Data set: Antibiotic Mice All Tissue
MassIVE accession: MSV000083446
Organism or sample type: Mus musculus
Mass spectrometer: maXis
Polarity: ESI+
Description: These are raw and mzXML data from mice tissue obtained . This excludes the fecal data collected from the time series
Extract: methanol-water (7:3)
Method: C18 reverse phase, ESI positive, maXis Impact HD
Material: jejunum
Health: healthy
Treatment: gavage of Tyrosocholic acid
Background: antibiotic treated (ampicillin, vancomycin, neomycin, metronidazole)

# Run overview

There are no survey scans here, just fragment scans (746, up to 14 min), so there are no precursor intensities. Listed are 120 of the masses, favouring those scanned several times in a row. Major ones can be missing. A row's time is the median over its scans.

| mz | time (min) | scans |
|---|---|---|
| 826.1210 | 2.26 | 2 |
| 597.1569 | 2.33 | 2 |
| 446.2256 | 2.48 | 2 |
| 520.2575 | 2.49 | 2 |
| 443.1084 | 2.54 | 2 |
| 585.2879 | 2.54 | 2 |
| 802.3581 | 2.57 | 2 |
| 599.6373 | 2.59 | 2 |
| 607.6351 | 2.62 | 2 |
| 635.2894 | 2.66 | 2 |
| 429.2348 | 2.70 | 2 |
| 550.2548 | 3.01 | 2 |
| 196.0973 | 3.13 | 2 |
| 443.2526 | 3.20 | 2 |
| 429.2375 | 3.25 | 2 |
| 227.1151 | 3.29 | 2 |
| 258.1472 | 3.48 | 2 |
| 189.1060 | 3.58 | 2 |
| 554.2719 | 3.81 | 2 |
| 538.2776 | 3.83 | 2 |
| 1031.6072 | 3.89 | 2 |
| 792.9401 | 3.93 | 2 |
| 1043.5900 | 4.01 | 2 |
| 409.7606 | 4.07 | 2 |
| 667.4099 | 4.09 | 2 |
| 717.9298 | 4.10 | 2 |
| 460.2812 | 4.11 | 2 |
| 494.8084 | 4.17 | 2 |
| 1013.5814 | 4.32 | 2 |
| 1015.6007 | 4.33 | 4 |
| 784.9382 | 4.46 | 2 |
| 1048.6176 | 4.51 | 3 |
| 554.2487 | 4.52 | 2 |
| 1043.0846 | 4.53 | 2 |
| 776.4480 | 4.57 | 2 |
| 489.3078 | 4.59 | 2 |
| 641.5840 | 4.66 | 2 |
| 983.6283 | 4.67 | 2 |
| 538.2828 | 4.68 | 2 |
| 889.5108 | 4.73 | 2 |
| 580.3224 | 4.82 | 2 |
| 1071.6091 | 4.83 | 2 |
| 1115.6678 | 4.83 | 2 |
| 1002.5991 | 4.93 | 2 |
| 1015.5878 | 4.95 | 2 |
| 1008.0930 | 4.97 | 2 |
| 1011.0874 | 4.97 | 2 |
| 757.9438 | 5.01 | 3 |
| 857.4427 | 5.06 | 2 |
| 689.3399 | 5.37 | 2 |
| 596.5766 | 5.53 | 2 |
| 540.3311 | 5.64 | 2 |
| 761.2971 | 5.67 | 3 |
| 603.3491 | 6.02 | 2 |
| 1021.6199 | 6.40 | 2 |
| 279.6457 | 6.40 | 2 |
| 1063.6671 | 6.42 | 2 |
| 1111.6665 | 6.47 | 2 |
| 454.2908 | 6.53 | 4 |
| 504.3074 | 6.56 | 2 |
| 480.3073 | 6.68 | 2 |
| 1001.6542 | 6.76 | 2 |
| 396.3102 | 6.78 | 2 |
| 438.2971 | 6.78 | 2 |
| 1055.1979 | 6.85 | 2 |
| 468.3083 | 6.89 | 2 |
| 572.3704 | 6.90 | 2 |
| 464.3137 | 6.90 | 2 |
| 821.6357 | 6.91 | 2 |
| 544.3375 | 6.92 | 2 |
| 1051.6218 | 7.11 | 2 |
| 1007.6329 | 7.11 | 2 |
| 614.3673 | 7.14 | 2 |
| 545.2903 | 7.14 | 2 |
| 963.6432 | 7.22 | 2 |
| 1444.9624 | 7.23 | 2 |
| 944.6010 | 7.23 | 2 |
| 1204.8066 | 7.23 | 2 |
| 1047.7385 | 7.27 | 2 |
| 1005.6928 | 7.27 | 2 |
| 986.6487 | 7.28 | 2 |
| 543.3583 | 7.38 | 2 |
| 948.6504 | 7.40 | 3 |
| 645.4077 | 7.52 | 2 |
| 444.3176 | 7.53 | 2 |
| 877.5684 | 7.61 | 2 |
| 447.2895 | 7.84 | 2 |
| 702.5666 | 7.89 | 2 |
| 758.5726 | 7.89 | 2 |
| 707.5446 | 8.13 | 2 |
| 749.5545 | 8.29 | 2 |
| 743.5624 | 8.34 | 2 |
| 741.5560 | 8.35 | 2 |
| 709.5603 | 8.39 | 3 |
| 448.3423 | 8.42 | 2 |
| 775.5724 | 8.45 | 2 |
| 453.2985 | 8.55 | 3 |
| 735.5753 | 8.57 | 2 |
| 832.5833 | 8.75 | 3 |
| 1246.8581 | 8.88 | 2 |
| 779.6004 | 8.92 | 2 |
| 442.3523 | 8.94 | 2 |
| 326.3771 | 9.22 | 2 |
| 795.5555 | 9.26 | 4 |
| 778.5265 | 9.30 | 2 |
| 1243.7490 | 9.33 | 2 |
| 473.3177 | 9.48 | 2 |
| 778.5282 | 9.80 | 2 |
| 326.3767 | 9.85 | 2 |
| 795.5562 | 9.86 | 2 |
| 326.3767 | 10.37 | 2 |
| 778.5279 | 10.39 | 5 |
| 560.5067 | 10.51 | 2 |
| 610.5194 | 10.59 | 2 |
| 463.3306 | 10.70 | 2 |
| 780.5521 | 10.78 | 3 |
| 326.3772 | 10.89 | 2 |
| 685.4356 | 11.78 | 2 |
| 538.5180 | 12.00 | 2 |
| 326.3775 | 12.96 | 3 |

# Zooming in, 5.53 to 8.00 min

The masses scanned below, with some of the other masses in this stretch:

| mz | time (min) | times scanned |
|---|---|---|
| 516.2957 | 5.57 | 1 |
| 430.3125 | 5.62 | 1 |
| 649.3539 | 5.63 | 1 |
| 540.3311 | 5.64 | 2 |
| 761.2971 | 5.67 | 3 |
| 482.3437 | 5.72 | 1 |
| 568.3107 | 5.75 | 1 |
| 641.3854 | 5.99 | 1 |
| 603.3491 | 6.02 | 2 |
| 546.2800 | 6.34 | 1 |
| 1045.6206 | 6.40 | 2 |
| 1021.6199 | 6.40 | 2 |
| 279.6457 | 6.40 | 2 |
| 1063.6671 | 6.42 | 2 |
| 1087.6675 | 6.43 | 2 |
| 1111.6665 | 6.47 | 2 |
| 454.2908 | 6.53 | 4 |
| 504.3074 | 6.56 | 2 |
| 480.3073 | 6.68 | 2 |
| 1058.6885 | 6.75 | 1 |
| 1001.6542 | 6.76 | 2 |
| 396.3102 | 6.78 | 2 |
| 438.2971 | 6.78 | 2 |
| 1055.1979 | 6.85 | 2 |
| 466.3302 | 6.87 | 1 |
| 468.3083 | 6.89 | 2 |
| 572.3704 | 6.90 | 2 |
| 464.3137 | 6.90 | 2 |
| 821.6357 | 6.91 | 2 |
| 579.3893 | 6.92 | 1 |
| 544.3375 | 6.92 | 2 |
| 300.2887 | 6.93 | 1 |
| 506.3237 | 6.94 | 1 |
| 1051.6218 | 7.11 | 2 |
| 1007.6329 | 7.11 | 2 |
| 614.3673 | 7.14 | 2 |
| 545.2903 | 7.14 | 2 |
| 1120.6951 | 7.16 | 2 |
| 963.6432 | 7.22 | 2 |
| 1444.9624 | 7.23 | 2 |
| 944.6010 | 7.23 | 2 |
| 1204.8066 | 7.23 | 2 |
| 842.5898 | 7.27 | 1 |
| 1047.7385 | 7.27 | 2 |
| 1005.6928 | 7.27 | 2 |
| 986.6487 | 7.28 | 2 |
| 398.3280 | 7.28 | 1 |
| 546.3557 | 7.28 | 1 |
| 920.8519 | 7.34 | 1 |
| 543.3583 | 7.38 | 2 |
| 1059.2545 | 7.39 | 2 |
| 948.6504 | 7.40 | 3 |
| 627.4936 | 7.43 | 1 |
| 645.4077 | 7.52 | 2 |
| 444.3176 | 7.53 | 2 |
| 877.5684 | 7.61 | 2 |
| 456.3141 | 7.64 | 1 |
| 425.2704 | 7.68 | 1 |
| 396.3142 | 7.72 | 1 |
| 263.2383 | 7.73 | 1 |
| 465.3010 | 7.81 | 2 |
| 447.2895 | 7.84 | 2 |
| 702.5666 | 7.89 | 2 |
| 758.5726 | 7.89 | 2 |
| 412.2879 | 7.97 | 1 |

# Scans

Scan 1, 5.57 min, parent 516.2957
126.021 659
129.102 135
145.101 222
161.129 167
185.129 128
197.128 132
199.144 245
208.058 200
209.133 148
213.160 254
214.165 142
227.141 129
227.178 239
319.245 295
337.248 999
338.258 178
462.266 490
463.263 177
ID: C26H46NO7S+; most likely C26H45NO7S as [M+H]+. No structure assigned. Likely class: Steroids and steroid derivatives.
Structure candidates for C26H45NO7S [M+H]+, most likely first: CC(CCC(=O)NCCS(=O)(=O)O)C1CCC2C3(O)CCC4CC(O)CCC4(C)C3CC(O)C12C (7%); taurohyocholic acid, CC(CCC(=O)NCCS(=O)(=O)O)C1CCC2C3C(O)C(O)C4CC(O)CCC4(C)C3CCC12C (5%); CC(CCC(=O)NCCS(=O)(=O)O)C1CCC2C3C(O)CC4CC(O)CCC4(C)C3C(O)CC12C (4%); Taurocholic acid, CC(CCC(=O)NCCS(=O)(=O)O)C1CCC2C3C(O)CC4CC(O)CCC4(C)C3CC(O)C12C (3%); other (81%)
Fragment ions: 145.101 C11H13+; 209.133 C16H17+; 227.141 C16H19O+; 227.178 C17H23+; 462.266 C26H40NO4S+ loss of 3 H2O

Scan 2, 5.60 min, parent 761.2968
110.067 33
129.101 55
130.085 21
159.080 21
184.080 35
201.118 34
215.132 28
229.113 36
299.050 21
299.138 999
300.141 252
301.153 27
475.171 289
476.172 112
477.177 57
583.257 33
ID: [M+H]+ of C39H44N4O12; a weak lead is Bilirubin glucuronide, C=CC1=C(C)C(=Cc2[nH]c(Cc3[nH]c(C=C4NC(=O)C(C)=C4C=C)c(C)c3CCC(=O)O)c(CCC(=O)OC3OC(C(=O)O)C(O)C(O)C3O)c2C)NC1=O or something close to it.
Structure candidates for C39H44N4O12 [M+H]+, most likely first: Bilirubin glucuronide, C=CC1=C(C)C(=Cc2[nH]c(Cc3[nH]c(C=C4NC(=O)C(C)=C4C=C)c(C)c3CCC(=O)O)c(CCC(=O)OC3OC(C(=O)O)C(O)C(O)C3O)c2C)NC1=O (23%); mono(glucosyluronic acid)bilirubin, C=CC1=C(C)C(=Cc2[nH]c(Cc3[nH]c(C=C4NC(=O)C(C)=C4C=C)c(C)c3CCC(=O)OC3OC(C(=O)O)C(O)C(O)C3O)c(CCC(=O)O)c2C)NC1=O (21%); C=CC1=C(C)C(=Cc2[nH]c(Cc3[nH]c(C=C4NC(=O)C(C)=C4C=C)c(C)c3CCC(=O)O)c(CCC(=O)OC3C(O)C(O)OC(C(=O)O)C3O)c2C)NC1=O (3%); C=CC1=C(C)C(=Cc2[nH]c(Cc3[nH]c(C=C4NC(=O)C(C)=C4C=C)c(C)c3CCC(=O)O)c(CCC(=O)OC3C(O)OC(C(=O)O)C(O)C3O)c2C)NC1=O (3%); other (50%)
Fragment ions: 129.101 C6H13N2O+

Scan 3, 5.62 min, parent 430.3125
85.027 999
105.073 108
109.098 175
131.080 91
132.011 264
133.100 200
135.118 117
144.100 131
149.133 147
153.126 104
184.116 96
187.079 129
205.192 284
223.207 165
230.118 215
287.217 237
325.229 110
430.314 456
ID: Tentative composition C23H44NO6+. A better scan would help confirm this.
Fragment ions: 85.027 C4H5O2+; 133.100 C10H13+; 135.118 C10H15+; 149.133 C11H17+; 153.126 C10H17O+; 223.207 C15H27O+; 230.118 C14H16NO2+; 430.314 C23H44NO6+ precursor

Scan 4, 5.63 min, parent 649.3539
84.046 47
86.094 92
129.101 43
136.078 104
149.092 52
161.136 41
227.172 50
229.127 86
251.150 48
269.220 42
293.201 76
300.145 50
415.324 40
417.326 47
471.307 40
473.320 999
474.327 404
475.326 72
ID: Tentative composition C33H54NaO11+.
Fragment ions: 149.092 C8H14NaO+; 251.150 C11H23O6+; 415.324 C27H43O3+; 417.326 C23H45O6+; 473.320 C27H46NaO5+

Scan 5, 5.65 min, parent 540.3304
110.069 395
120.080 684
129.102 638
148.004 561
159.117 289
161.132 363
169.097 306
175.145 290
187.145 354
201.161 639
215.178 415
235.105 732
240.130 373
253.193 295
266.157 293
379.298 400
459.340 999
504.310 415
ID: Ion formula C29H50NO6S+; adduct and structure open. A better scan would help confirm this.
Fragment ions: 120.080 C8H10N+; 159.117 C12H15+; 161.132 C12H17+; 215.178 C16H23+; 253.193 C19H25+; 379.298 C27H39O+; 504.310 C29H46NO4S+ loss of 2 H2O

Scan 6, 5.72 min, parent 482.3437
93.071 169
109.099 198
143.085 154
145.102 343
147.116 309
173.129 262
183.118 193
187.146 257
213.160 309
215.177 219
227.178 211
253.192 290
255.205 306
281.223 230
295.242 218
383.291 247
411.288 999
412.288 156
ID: C27H48NO6+; most likely C27H44O6 as [M+NH4]+. No structure assigned.
Structure candidates for C27H44O6 [M+NH4]+, most likely first: CC(CC=CC(CO)C(=O)O)C1CCC2C3C(O)CC4CC(O)CCC4(C)C3CC(O)C12C (26%); other (74%)
Fragment ions: 93.071 C7H9+; 143.085 C11H11+; 145.102 C11H13+; 147.116 C11H15+; 183.118 C14H15+; 187.146 C14H19+; 215.177 C16H23+; 227.178 C17H23+; 383.291 C26H39O2+; 411.288 C27H39O3+

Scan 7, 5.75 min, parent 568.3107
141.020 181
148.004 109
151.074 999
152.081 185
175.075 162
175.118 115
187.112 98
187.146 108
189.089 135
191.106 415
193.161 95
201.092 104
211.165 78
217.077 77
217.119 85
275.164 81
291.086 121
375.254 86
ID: C29H46NO10+; most likely C29H42O10 as [M+NH4]+. No structure assigned. A better scan would help confirm this.
Fragment ions: 151.074 C9H11O2+; 175.075 C11H11O2+; 187.112 C13H15O+; 187.146 C14H19+; 191.106 C12H15O2+; 193.161 C13H21O+; 201.092 C13H13O2+; 275.164 C17H23O3+; 291.086 C15H15O6+; 375.254 C23H35O4+

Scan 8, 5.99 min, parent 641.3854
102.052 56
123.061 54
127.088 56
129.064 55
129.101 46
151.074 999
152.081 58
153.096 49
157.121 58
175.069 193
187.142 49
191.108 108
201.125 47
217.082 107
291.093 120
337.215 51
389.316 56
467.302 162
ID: C34H57O11+; most likely C34H56O11 as [M+H]+. No structure assigned. A better scan would help confirm this.
Fragment ions: 151.074 C9H11O2+; 157.121 C9H17O2+; 191.108 C12H15O2+; 201.125 C14H17O+; 291.093 C8H19O11+; 337.215 C23H29O2+; 467.302 C26H43O7+

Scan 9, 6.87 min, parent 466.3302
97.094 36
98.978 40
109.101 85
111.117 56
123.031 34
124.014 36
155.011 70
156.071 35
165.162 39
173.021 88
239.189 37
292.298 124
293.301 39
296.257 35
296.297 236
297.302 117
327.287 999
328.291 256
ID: C23H49NO6P+; most likely C23H48NO6P as [M+H]+. No structure assigned. Likely class: Glycerophospholipids.
Fragment ions: 109.101 C8H13+; 111.117 C8H15+; 155.011 C3H8O5P+; 173.021 C3H10O6P+; 292.298 C20H38N+; 296.297 C19H38NO+; 327.287 C20H39O3+

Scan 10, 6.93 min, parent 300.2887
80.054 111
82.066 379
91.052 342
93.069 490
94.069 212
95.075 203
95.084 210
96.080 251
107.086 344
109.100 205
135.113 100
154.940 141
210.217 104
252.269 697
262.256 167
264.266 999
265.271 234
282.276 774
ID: A weak lead: SPB 18:1;O2, C18H37NO2, [M+H]+.
Fragment ions: 82.066 C5H8N+; 93.069 C7H9+; 95.084 C7H11+; 96.080 C6H10N+; 107.086 C8H11+; 109.100 C8H13+; 252.269 C17H34N+ loss of CH4O2; 264.266 C18H34N+ loss of 2 H2O; 282.276 C18H36NO+ loss of H2O

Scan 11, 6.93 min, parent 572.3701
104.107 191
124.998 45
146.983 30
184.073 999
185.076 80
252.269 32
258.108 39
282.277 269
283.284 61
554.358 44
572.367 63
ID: A weak lead: LPC 22:4, C30H54NO7P, [M+H]+.
Fragment ions: 104.107 C5H14NO+; 124.998 C2H6O4P+; 184.073 C5H15NO4P+; 282.277 C18H36NO+; 554.358 C30H53NO6P+ loss of H2O; 572.367 C30H55NO7P+ precursor

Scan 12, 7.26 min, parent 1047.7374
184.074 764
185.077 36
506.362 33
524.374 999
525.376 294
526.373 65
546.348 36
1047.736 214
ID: Tentative composition C52H109N2O14P2+. Much of the strong signal is not assigned to this ion.

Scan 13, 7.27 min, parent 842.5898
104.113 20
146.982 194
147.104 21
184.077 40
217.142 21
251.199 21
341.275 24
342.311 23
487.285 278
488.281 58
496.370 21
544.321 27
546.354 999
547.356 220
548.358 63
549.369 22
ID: Tentative composition C46H85NO10P+. A better scan would help confirm this.
Fragment ions: 546.354 C28H53NO7P+

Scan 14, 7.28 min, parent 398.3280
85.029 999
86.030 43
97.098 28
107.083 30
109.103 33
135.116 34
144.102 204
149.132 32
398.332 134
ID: Tentative composition C23H44NO4+.
Fragment ions: 85.029 C4H5O2+; 144.102 C7H14NO2+; 398.332 C23H44NO4+ precursor

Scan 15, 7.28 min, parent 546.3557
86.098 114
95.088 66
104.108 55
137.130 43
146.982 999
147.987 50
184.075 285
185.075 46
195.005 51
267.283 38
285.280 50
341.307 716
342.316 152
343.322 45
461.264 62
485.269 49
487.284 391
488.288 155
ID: Likely the lipid LPC 18:0 (C26H54NO7P, [M+Na]+).
Fragment ions: 86.098 C5H12N+; 104.108 C5H14NO+; 146.982 C2H5NaO4P+; 285.280 C18H37O2+; 341.307 C21H41O3+; 343.322 C21H43O3+; 461.264 C21H43NaO7P+ loss of C5H11N; 487.284 C23H45NaO7P+ loss of C3H9N

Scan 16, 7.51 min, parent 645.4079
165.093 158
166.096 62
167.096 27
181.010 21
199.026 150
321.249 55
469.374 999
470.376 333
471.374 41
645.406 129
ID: Tentative composition C34H63KNaO7+. This ion alone may not settle the call.
Fragment ions: 469.374 C28H55KNaO+; 645.406 C34H63KNaO7+ precursor

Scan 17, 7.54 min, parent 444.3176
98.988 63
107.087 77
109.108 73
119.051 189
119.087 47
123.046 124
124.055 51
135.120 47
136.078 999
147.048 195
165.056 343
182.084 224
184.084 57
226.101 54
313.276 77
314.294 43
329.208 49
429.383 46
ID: Tentative composition C24H43N3NaO3+. This ion alone may not settle the call. Much of the strong signal is not assigned to this ion.

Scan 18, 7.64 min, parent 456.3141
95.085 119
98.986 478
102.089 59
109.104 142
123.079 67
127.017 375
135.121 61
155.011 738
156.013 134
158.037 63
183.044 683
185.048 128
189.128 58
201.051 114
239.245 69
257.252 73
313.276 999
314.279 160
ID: Tentative composition C21H47NO7P+.
Fragment ions: 95.085 C7H11+; 123.079 C8H11O+; 155.011 C3H8O5P+; 189.128 C13H17O+; 201.051 C5H14O6P+; 313.276 C19H37O3+

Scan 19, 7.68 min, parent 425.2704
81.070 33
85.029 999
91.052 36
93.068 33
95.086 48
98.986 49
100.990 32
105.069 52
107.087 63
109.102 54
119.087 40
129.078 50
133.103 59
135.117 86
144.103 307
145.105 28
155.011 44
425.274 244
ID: Tentative composition C20H42O7P+. A better scan would help confirm this.
Structure candidates for C20H41O7P [M+H]+, most likely first: CCCCCCCCCCCCCCCC(=O)OCC(O)COP(=O)(O)OC (30%); other (70%)
Fragment ions: 85.029 C4H5O2+; 95.086 C7H11+; 98.986 H4O4P+; 105.069 C8H9+; 107.087 C8H11+; 109.102 C8H13+; 119.087 C9H11+; 135.117 C10H15+; 155.011 C3H8O5P+

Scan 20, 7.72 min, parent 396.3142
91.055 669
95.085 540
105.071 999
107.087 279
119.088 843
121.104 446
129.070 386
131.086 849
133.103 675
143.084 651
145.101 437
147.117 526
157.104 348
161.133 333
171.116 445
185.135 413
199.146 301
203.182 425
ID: A weak lead: MG 20:4, C23H38O4, [M+NH4]+. A better scan would help confirm this.
Fragment ions: 91.055 C7H7+; 95.085 C7H11+; 105.071 C8H9+; 107.087 C8H11+; 119.088 C9H11+; 129.070 C10H9+; 131.086 C10H11+; 133.103 C10H13+; 143.084 C11H11+; 145.101 C11H13+; 147.117 C11H15+; 161.133 C12H17+; 171.116 C13H15+; 185.135 C14H17+; 203.182 C15H23+

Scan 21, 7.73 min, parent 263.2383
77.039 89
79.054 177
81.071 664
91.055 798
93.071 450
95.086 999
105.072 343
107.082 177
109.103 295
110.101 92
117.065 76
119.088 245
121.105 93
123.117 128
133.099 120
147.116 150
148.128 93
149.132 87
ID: Tentative composition C18H31O+. May be an in-source fragment.
Fragment ions: 77.039 C6H5+; 79.054 C6H7+; 81.071 C6H9+; 91.055 C7H7+; 93.071 C7H9+; 95.086 C7H11+; 109.103 C8H13+; 119.088 C9H11+; 123.117 C9H15+; 147.116 C11H15+; 149.132 C11H17+

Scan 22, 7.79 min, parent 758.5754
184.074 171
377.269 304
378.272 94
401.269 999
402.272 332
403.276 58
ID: Tentative composition C42H81NO8P+. A better scan would help confirm this.
Fragment ions: 377.269 C23H37O4+

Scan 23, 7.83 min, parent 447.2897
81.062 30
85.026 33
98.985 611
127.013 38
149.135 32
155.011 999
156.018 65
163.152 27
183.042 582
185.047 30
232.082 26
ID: A weak lead: LPA 20:1, C23H45O7P, [M+H-H2O]+. A better scan would help confirm this.
Fragment ions: 98.985 H4O4P+; 155.011 C3H8O5P+

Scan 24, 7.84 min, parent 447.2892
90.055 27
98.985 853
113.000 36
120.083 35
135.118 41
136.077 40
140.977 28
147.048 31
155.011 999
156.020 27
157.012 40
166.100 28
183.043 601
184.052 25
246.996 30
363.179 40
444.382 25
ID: A weak lead: LPA 20:1, C23H45O7P, [M+H-H2O]+. A better scan would help confirm this.
Fragment ions: 98.985 H4O4P+; 135.118 C10H15+

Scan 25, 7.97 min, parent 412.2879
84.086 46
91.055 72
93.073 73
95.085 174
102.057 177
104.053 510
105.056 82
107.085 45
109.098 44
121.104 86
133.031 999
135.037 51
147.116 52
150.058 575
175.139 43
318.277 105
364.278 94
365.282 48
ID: A weak lead: FA 18:2 amide of methionine, C23H41NO3S, [M+H]+.
Fragment ions: 91.055 C7H7+; 95.085 C7H11+; 102.057 C4H8NO2+; 104.053 C4H10NS+; 107.085 C8H11+; 133.031 C5H9O2S+; 147.116 C11H15+; 150.058 C5H12NO2S+; 318.277 C21H36NO+ loss of C2H6O2S

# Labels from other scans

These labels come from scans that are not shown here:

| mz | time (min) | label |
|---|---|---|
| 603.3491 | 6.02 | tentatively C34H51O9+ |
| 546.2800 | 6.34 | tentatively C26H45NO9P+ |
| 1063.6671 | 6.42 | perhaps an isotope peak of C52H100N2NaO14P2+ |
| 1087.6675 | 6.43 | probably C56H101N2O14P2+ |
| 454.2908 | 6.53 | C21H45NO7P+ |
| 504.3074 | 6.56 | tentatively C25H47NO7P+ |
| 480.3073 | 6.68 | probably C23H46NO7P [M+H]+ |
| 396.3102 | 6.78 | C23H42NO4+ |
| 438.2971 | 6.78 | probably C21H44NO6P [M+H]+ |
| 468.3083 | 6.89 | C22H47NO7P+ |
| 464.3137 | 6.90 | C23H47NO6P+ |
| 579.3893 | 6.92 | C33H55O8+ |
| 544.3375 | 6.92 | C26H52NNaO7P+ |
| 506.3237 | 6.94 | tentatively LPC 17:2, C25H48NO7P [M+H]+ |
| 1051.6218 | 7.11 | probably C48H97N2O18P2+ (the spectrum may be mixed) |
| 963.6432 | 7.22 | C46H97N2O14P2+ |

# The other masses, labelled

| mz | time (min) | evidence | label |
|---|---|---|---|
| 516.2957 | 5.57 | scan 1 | probably C26H45NO7S [M+H]+ |
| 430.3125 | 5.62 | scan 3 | tentatively C23H44NO6+ |
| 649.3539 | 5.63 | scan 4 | tentatively C33H54NaO11+ |
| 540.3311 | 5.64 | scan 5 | probably C29H50NO6S+ |
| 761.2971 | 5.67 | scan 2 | tentatively Bilirubin glucuronide or an isomer, C39H44N4O12 [M+H]+ |
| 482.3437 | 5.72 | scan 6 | probably C27H44O6 [M+NH4]+ |
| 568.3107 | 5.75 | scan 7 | probably C29H42O10 [M+NH4]+ |
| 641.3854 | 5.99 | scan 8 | probably C34H56O11 [M+H]+ |
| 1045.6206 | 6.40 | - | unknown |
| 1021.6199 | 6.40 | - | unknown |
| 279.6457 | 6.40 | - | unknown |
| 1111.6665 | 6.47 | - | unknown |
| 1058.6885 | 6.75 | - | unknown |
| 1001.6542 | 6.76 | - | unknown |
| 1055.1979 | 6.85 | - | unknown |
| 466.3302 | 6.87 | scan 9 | probably C23H48NO6P [M+H]+ |
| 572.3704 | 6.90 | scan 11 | tentatively LPC 22:4, C30H54NO7P [M+H]+ |
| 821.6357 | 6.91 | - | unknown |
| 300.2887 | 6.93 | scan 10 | tentatively SPB 18:1;O2, C18H37NO2 [M+H]+ |
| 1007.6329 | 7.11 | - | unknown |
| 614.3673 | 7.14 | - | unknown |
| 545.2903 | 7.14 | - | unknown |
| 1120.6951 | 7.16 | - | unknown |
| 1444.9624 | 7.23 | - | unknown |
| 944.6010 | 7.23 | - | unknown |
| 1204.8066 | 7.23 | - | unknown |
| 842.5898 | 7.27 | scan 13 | tentatively C46H85NO10P+ |
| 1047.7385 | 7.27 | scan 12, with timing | probably [2M+H]+ of the molecule that gives 546.3557 (likely LPC 18:0) |
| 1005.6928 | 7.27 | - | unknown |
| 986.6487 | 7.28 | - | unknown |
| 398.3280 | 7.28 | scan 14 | tentatively C23H44NO4+ |
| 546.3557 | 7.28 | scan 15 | likely LPC 18:0, C26H54NO7P [M+Na]+ |
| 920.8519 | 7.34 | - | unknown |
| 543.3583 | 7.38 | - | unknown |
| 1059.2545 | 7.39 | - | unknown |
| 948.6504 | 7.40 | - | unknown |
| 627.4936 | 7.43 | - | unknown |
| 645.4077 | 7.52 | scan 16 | tentatively C34H63KNaO7+ |
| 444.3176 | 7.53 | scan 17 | tentatively C24H43N3NaO3+ (the spectrum may be mixed) |
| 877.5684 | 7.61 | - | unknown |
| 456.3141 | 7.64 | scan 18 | tentatively C21H47NO7P+ |
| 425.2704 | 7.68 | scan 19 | tentatively C20H42O7P+ |
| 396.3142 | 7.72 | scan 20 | tentatively MG 20:4, C23H38O4 [M+NH4]+ |
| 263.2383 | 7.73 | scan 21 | tentatively C18H31O+ |
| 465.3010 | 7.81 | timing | probably [M+H]+ of the molecule that gives 447.2895 (tentatively LPA 20:1) |
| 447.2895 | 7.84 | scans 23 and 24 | tentatively LPA 20:1, C23H45O7P [M+H-H2O]+ |
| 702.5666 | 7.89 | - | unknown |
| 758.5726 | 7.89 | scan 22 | tentatively C42H81NO8P+ |
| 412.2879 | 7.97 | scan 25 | tentatively FA 18:2 amide of methionine, C23H41NO3S [M+H]+ |

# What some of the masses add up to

- At 7.28 min, 2 masses probably come from one molecule, likely LPC 18:0 (C26H54NO7P): 546.3557 [M+Na]+ and 1047.7385 [2M+H]+.
- At 7.84 min, 2 masses probably come from one molecule, tentatively LPA 20:1 (C23H45O7P): 447.2895 [M+H-H2O]+ and 465.3010 [M+H]+.